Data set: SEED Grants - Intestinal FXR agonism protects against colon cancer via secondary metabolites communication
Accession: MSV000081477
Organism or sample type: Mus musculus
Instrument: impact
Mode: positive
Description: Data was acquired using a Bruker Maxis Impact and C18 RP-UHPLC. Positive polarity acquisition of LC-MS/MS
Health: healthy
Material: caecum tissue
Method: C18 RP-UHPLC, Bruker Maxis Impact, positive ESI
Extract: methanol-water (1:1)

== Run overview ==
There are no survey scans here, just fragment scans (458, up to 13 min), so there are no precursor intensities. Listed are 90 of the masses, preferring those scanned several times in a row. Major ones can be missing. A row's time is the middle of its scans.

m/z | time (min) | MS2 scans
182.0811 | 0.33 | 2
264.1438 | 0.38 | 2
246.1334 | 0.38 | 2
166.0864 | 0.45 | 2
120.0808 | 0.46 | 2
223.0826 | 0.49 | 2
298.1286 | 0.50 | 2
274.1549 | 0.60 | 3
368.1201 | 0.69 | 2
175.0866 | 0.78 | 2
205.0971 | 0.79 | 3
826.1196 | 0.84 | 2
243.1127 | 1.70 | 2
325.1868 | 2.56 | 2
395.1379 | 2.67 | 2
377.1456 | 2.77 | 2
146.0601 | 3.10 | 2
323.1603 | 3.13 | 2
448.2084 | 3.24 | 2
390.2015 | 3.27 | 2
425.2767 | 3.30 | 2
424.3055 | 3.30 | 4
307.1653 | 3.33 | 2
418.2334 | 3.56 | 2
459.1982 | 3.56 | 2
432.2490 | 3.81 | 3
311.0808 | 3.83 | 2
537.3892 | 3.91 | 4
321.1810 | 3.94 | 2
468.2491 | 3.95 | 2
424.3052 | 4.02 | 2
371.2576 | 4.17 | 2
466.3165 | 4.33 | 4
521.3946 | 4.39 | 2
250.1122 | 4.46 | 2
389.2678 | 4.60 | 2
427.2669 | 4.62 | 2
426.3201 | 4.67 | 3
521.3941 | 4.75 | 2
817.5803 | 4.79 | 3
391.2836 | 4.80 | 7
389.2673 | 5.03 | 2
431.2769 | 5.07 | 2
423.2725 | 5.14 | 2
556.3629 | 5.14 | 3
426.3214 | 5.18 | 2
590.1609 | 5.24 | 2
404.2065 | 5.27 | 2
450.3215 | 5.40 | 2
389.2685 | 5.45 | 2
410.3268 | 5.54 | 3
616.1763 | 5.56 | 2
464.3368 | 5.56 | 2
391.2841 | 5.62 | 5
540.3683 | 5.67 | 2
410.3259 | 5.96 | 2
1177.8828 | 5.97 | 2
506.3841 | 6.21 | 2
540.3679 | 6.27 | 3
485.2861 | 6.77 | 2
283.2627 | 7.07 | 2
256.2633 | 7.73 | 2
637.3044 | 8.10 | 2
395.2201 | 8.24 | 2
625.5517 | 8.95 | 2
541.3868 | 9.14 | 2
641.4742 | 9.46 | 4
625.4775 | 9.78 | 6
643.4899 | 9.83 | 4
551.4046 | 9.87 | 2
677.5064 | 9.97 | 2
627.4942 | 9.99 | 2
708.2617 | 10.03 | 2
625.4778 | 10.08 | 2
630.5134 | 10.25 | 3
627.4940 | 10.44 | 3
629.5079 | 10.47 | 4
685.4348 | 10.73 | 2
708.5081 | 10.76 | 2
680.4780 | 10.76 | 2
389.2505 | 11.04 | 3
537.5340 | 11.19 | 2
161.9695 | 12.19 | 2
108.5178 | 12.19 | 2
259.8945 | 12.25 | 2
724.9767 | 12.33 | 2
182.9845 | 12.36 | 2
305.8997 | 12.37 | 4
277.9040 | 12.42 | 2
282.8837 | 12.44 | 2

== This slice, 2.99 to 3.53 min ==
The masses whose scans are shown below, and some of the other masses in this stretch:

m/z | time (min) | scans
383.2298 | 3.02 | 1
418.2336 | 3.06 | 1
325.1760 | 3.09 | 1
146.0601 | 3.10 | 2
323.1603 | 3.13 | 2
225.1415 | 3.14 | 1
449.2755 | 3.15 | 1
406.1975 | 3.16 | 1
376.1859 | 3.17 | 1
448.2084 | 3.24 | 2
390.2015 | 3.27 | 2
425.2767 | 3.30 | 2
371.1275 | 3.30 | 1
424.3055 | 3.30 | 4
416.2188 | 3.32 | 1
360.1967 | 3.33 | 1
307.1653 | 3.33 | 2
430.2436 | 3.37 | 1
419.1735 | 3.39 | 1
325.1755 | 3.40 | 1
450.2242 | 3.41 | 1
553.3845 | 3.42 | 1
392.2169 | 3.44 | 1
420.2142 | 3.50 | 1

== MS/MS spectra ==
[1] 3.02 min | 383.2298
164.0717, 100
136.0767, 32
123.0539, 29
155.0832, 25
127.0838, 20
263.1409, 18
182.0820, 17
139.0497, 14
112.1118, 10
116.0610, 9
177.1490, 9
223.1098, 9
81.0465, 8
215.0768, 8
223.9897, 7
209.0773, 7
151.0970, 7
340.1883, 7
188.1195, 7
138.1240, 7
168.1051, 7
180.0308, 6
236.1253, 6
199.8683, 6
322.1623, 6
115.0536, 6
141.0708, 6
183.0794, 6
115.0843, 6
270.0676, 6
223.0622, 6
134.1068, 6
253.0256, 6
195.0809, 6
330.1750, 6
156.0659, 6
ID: Fragments with one fitting formula: 156.0659 C7H10NO3+, 139.0497 C6H7N2O2+, 115.0536 C9H7+, 112.1118 C7H14N+. No confident formula. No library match.

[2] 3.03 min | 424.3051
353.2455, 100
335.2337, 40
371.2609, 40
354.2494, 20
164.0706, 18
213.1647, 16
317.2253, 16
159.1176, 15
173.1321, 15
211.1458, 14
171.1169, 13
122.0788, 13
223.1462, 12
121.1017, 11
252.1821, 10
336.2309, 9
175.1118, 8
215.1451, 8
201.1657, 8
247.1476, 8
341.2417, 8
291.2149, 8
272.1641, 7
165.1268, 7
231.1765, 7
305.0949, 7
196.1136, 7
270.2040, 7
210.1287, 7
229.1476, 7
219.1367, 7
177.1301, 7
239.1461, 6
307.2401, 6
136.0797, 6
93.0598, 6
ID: Likely formula C24H38O5 ([M+NH4]+, ion C24H42NO5+).

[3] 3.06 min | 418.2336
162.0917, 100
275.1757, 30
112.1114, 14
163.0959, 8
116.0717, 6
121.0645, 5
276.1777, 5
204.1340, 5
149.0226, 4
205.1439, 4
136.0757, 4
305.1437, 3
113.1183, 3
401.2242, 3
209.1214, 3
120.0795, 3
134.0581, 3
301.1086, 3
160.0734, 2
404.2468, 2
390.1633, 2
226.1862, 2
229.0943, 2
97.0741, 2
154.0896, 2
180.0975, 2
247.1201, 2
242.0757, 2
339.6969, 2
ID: Likely formula C22H31N3O5 ([M+H]+, ion C22H32N3O5+). (p = 0.78). Likely class: Carboxylic acids and derivatives.
Annotated peaks: 112.1114: C7H14N+ | 121.0645: C8H9O+ | 149.0226: C8H5O3+ | 162.0917: C10H12NO+ | 204.1340: C8H18N3O3+ | 205.1439: C10H21O4+ | 275.1757: C16H23N2O2+ loss of C6H9NO3

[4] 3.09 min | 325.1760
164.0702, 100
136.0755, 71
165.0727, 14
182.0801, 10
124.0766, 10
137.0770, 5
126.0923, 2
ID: Likely formula C16H24N2O5 ([M+H]+, ion C16H25N2O5+). This scan alone may not settle the call. (p = 0.73).
Annotated peaks: 124.0766: C7H10NO+ | 136.0755: C8H10NO+ loss of C8H15NO4 | 164.0702: C9H10NO2+ loss of C7H15NO3 | 182.0801: C9H12NO3+ loss of C7H13NO2

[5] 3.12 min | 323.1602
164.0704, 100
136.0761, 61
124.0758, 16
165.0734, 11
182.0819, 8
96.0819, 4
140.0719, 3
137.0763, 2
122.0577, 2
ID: Tentative composition C16H23N2O5+. (p = 0.51).
Annotated peaks: 124.0758: C7H10NO+ loss of C9H13NO4 | 136.0761: C8H10NO+ loss of C8H13NO4 | 164.0704: C9H10NO2+ loss of C7H13NO3 | 182.0819: C9H12NO3+ loss of C7H11NO2

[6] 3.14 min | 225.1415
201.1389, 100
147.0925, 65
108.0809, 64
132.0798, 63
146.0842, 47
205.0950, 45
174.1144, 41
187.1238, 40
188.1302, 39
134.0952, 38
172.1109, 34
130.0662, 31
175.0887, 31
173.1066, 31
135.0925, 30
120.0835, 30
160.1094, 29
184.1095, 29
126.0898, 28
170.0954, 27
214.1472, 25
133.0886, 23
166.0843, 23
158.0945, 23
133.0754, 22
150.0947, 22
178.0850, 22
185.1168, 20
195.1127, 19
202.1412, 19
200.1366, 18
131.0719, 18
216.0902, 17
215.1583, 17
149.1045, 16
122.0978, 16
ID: Fragments with one fitting formula: 108.0809 C7H10N+. No confident formula. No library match.

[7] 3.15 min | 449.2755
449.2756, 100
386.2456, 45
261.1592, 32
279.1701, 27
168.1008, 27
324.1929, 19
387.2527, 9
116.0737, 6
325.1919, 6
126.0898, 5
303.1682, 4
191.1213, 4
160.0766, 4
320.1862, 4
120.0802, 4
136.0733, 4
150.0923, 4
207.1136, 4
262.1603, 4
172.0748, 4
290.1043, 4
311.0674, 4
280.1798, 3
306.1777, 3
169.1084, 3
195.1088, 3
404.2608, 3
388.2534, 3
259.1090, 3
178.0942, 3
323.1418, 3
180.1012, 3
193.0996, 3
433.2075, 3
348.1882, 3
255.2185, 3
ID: Tentative composition C23H37N4O5+. This spectrum alone may not be enough to confirm it. (p = 0.61).
Annotated peaks: 120.0802: C8H10N+ | 150.0923: C9H12NO+ | 160.0766: C10H10NO+ | 168.1008: C7H12N4O+• | 169.1084: C7H13N4O+ | 172.0748: C11H10NO+ | 180.1012: C10H14NO2+ | 195.1088: C5H15N4O4+ | 207.1136: C11H15N2O2+ | 255.2185: C13H27N4O+ loss of C10H10O4 | 261.1592: C15H21N2O2+ loss of C8H16N2O3 | 279.1701: C15H23N2O3+ loss of C8H14N2O2 | 320.1862: C18H26NO4+ loss of C5H11N3O | 324.1929: C18H28O5+• | 325.1919: C20H25N2O2+ | 387.2527: C22H33N3O3+• | 449.2756: precursor
Chance of each structure for C23H36N4O5 [M+H]+: CC(C)CC(N)C(=O)NC(CC(C)C)C(=O)NCC(=O)NC(Cc1ccccc1)C(=O)O: 0.10 | not listed: 0.90

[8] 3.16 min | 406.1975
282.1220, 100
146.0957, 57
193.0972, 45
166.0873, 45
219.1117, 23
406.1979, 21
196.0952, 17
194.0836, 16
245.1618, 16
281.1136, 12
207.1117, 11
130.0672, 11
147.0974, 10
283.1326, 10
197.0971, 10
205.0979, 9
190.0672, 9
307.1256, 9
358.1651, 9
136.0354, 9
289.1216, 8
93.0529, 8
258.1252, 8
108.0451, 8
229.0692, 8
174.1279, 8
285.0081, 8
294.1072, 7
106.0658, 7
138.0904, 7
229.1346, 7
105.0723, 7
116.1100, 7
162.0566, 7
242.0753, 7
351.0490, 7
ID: Tentative composition C20H28N3O6+. This scan alone may not settle the call.

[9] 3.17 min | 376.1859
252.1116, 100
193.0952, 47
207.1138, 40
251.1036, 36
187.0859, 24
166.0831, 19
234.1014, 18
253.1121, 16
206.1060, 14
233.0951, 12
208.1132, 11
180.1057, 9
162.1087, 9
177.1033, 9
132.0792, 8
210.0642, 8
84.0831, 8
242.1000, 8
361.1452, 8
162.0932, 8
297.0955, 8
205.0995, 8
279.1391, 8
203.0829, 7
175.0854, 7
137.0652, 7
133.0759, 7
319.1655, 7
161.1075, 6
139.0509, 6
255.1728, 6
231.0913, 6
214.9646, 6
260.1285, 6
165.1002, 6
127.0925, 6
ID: Fragments with one fitting formula: 161.1075 C10H13N2+, 133.0759 C8H9N2+. No confident formula. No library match.

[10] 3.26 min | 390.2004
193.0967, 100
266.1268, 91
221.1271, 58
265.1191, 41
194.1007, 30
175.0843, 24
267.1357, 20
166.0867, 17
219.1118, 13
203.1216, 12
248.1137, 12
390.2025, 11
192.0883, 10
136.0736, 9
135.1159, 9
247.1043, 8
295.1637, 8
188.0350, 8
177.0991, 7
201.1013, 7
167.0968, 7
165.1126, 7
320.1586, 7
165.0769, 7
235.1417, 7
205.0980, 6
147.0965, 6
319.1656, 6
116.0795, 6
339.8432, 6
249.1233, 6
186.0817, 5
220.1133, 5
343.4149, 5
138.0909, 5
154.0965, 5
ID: Fragments with one fitting formula: 166.0867 C9H12NO2+, 138.0909 C8H12NO+. No confident formula. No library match.

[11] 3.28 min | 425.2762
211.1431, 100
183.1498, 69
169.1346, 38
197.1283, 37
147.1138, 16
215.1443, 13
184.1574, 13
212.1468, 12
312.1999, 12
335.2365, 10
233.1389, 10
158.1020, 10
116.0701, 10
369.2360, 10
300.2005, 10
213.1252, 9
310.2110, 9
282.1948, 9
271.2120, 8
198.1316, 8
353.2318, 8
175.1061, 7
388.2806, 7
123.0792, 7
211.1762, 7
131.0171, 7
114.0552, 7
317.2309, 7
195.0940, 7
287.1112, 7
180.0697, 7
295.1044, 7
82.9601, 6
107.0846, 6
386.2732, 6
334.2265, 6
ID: Tentative composition C21H37N4O5+. This scan alone may not settle the call. (p = 0.73).
Annotated peaks: 107.0846: C8H11+ | 114.0552: C5H8NO2+ | 116.0701: C5H10NO2+ | 183.1498: C10H19N2O+ | 197.1283: C10H17N2O2+ | 211.1431: C11H19N2O2+ | 271.2120: C13H27N4O2+ loss of C8H10O3
Chance of each structure for C21H36N4O5 [M+H]+: CC(C)CC(N)C(=O)N1CCCC1C(=O)NC(C(=O)N1CCCC1C(=O)O)C(C)C (in silico): 0.09 | CCC(C)C(N)C(=O)N1CCCC1C(=O)NC(C(=O)N1CCCC1C(=O)O)C(C)C (in silico): 0.03 | not listed: 0.88

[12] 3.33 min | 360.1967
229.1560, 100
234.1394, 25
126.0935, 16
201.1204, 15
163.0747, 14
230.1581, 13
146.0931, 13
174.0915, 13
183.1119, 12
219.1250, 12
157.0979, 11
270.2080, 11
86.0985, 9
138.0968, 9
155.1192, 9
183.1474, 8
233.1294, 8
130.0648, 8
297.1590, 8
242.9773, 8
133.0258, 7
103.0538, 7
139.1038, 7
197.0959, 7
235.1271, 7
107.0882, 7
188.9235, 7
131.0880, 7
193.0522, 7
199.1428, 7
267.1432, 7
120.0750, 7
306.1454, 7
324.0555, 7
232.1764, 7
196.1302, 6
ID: Fragments with one fitting formula: 130.0648 C9H8N+, 103.0538 C8H7+. No confident formula. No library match.

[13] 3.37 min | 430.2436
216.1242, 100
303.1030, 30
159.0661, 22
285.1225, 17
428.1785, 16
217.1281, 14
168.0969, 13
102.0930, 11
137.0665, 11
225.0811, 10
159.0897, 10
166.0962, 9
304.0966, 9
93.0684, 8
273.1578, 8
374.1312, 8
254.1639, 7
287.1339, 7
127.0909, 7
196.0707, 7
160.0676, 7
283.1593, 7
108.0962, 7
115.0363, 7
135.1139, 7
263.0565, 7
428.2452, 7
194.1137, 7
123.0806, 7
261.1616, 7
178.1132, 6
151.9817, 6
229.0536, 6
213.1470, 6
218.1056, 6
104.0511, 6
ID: Tentative composition C21H36NO8+. This scan alone may not settle the call.

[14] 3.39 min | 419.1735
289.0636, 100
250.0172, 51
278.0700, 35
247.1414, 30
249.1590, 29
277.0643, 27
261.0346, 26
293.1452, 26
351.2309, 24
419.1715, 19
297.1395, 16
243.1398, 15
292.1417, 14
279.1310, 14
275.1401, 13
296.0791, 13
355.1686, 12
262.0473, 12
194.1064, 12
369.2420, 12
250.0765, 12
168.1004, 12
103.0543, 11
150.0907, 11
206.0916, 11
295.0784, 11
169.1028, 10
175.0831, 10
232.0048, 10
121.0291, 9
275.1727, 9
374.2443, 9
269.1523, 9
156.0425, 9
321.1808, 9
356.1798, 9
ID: Fragments with one fitting formula: 103.0543 C8H7+. No confident formula. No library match.

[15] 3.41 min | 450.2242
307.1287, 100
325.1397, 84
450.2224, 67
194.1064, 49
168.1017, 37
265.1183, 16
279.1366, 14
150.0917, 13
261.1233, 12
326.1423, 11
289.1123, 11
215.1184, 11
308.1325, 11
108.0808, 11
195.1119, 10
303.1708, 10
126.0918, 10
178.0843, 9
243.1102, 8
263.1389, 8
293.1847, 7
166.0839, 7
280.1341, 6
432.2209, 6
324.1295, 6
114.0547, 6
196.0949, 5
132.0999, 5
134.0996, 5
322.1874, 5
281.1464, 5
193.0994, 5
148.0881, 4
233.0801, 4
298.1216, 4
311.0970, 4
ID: Fragments with one fitting formula: 150.0917 C9H12NO+, 126.0918 C7H12NO+, 114.0547 C5H8NO2+, 108.0808 C7H10N+. No confident formula. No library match.

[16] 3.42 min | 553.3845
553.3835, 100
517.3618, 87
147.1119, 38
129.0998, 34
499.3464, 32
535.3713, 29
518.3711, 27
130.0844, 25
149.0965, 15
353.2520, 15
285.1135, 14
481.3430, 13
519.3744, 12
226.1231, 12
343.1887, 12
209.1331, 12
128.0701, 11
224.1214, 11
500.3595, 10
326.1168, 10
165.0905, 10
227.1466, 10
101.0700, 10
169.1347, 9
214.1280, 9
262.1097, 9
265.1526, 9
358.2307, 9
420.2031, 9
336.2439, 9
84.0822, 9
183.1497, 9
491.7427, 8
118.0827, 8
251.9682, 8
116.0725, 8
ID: Likely formula C30H52N2O7 ([M+H]+, ion C30H53N2O7+). (p = 0.75). Likely class: Steroids and steroid derivatives.
Annotated peaks: 101.0700: C4H9N2O+ | 128.0701: C6H10NO2+ | 147.1119: C6H15N2O2+ | 149.0965: C10H13O+ | 165.0905: C10H13O2+ | 183.1497: C10H19N2O+ | 209.1331: C16H17+ | 226.1231: C15H16NO+ | 262.1097: C17H14N2O+• | 481.3430: C30H45N2O3+ | 500.3595: C27H50NO7+ loss of C3H3N | 517.3618: C30H49N2O5+ loss of 2 H2O | 518.3711: C30H50N2O5+• | 553.3835: precursor

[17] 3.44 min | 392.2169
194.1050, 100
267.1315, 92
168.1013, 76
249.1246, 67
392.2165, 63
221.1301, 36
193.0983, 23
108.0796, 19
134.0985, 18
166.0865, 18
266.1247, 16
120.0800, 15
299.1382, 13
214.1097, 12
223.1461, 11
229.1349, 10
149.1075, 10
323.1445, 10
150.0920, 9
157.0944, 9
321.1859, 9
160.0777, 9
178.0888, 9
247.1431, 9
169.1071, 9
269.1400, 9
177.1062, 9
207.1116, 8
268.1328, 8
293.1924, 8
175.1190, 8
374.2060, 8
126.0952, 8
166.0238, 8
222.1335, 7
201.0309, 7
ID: Fragments with one fitting formula: 166.0865 C9H12NO2+, 149.1075 C9H13N2+. No confident formula. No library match.

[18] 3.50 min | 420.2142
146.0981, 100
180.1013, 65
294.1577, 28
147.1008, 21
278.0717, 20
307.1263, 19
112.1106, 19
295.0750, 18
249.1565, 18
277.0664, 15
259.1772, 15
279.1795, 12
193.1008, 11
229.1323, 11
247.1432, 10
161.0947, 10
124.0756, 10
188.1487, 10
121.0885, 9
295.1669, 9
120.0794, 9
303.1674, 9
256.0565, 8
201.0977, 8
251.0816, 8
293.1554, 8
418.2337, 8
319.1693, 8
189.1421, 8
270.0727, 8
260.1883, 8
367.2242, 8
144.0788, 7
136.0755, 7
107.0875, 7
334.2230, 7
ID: Fragments with one fitting formula: 136.0755 C8H10NO+, 124.0756 C7H10NO+. No confident formula. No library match.

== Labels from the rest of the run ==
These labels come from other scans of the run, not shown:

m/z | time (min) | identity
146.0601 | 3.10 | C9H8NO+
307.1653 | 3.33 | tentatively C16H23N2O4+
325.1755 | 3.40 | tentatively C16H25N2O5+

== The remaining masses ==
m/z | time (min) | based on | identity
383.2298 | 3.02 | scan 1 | unassigned
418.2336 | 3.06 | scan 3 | probably C22H31N3O5 [M+H]+
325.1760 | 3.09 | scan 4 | probably C16H24N2O5 [M+H]+
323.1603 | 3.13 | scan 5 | tentatively C16H23N2O5+
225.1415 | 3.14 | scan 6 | unassigned
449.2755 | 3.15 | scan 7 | tentatively C23H37N4O5+
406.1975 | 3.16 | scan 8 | tentatively C20H28N3O6+
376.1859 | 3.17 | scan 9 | unassigned
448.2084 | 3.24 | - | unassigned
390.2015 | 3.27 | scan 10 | unassigned
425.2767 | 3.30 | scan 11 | tentatively C21H37N4O5+
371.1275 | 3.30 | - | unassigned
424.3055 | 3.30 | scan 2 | probably C24H38O5 [M+NH4]+
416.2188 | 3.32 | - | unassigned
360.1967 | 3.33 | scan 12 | unassigned
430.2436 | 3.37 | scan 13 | tentatively C21H36NO8+
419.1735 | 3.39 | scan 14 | unassigned
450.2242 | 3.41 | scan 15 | unassigned
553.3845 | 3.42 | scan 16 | probably C30H52N2O7 [M+H]+
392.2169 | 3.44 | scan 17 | unassigned
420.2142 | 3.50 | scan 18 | unassigned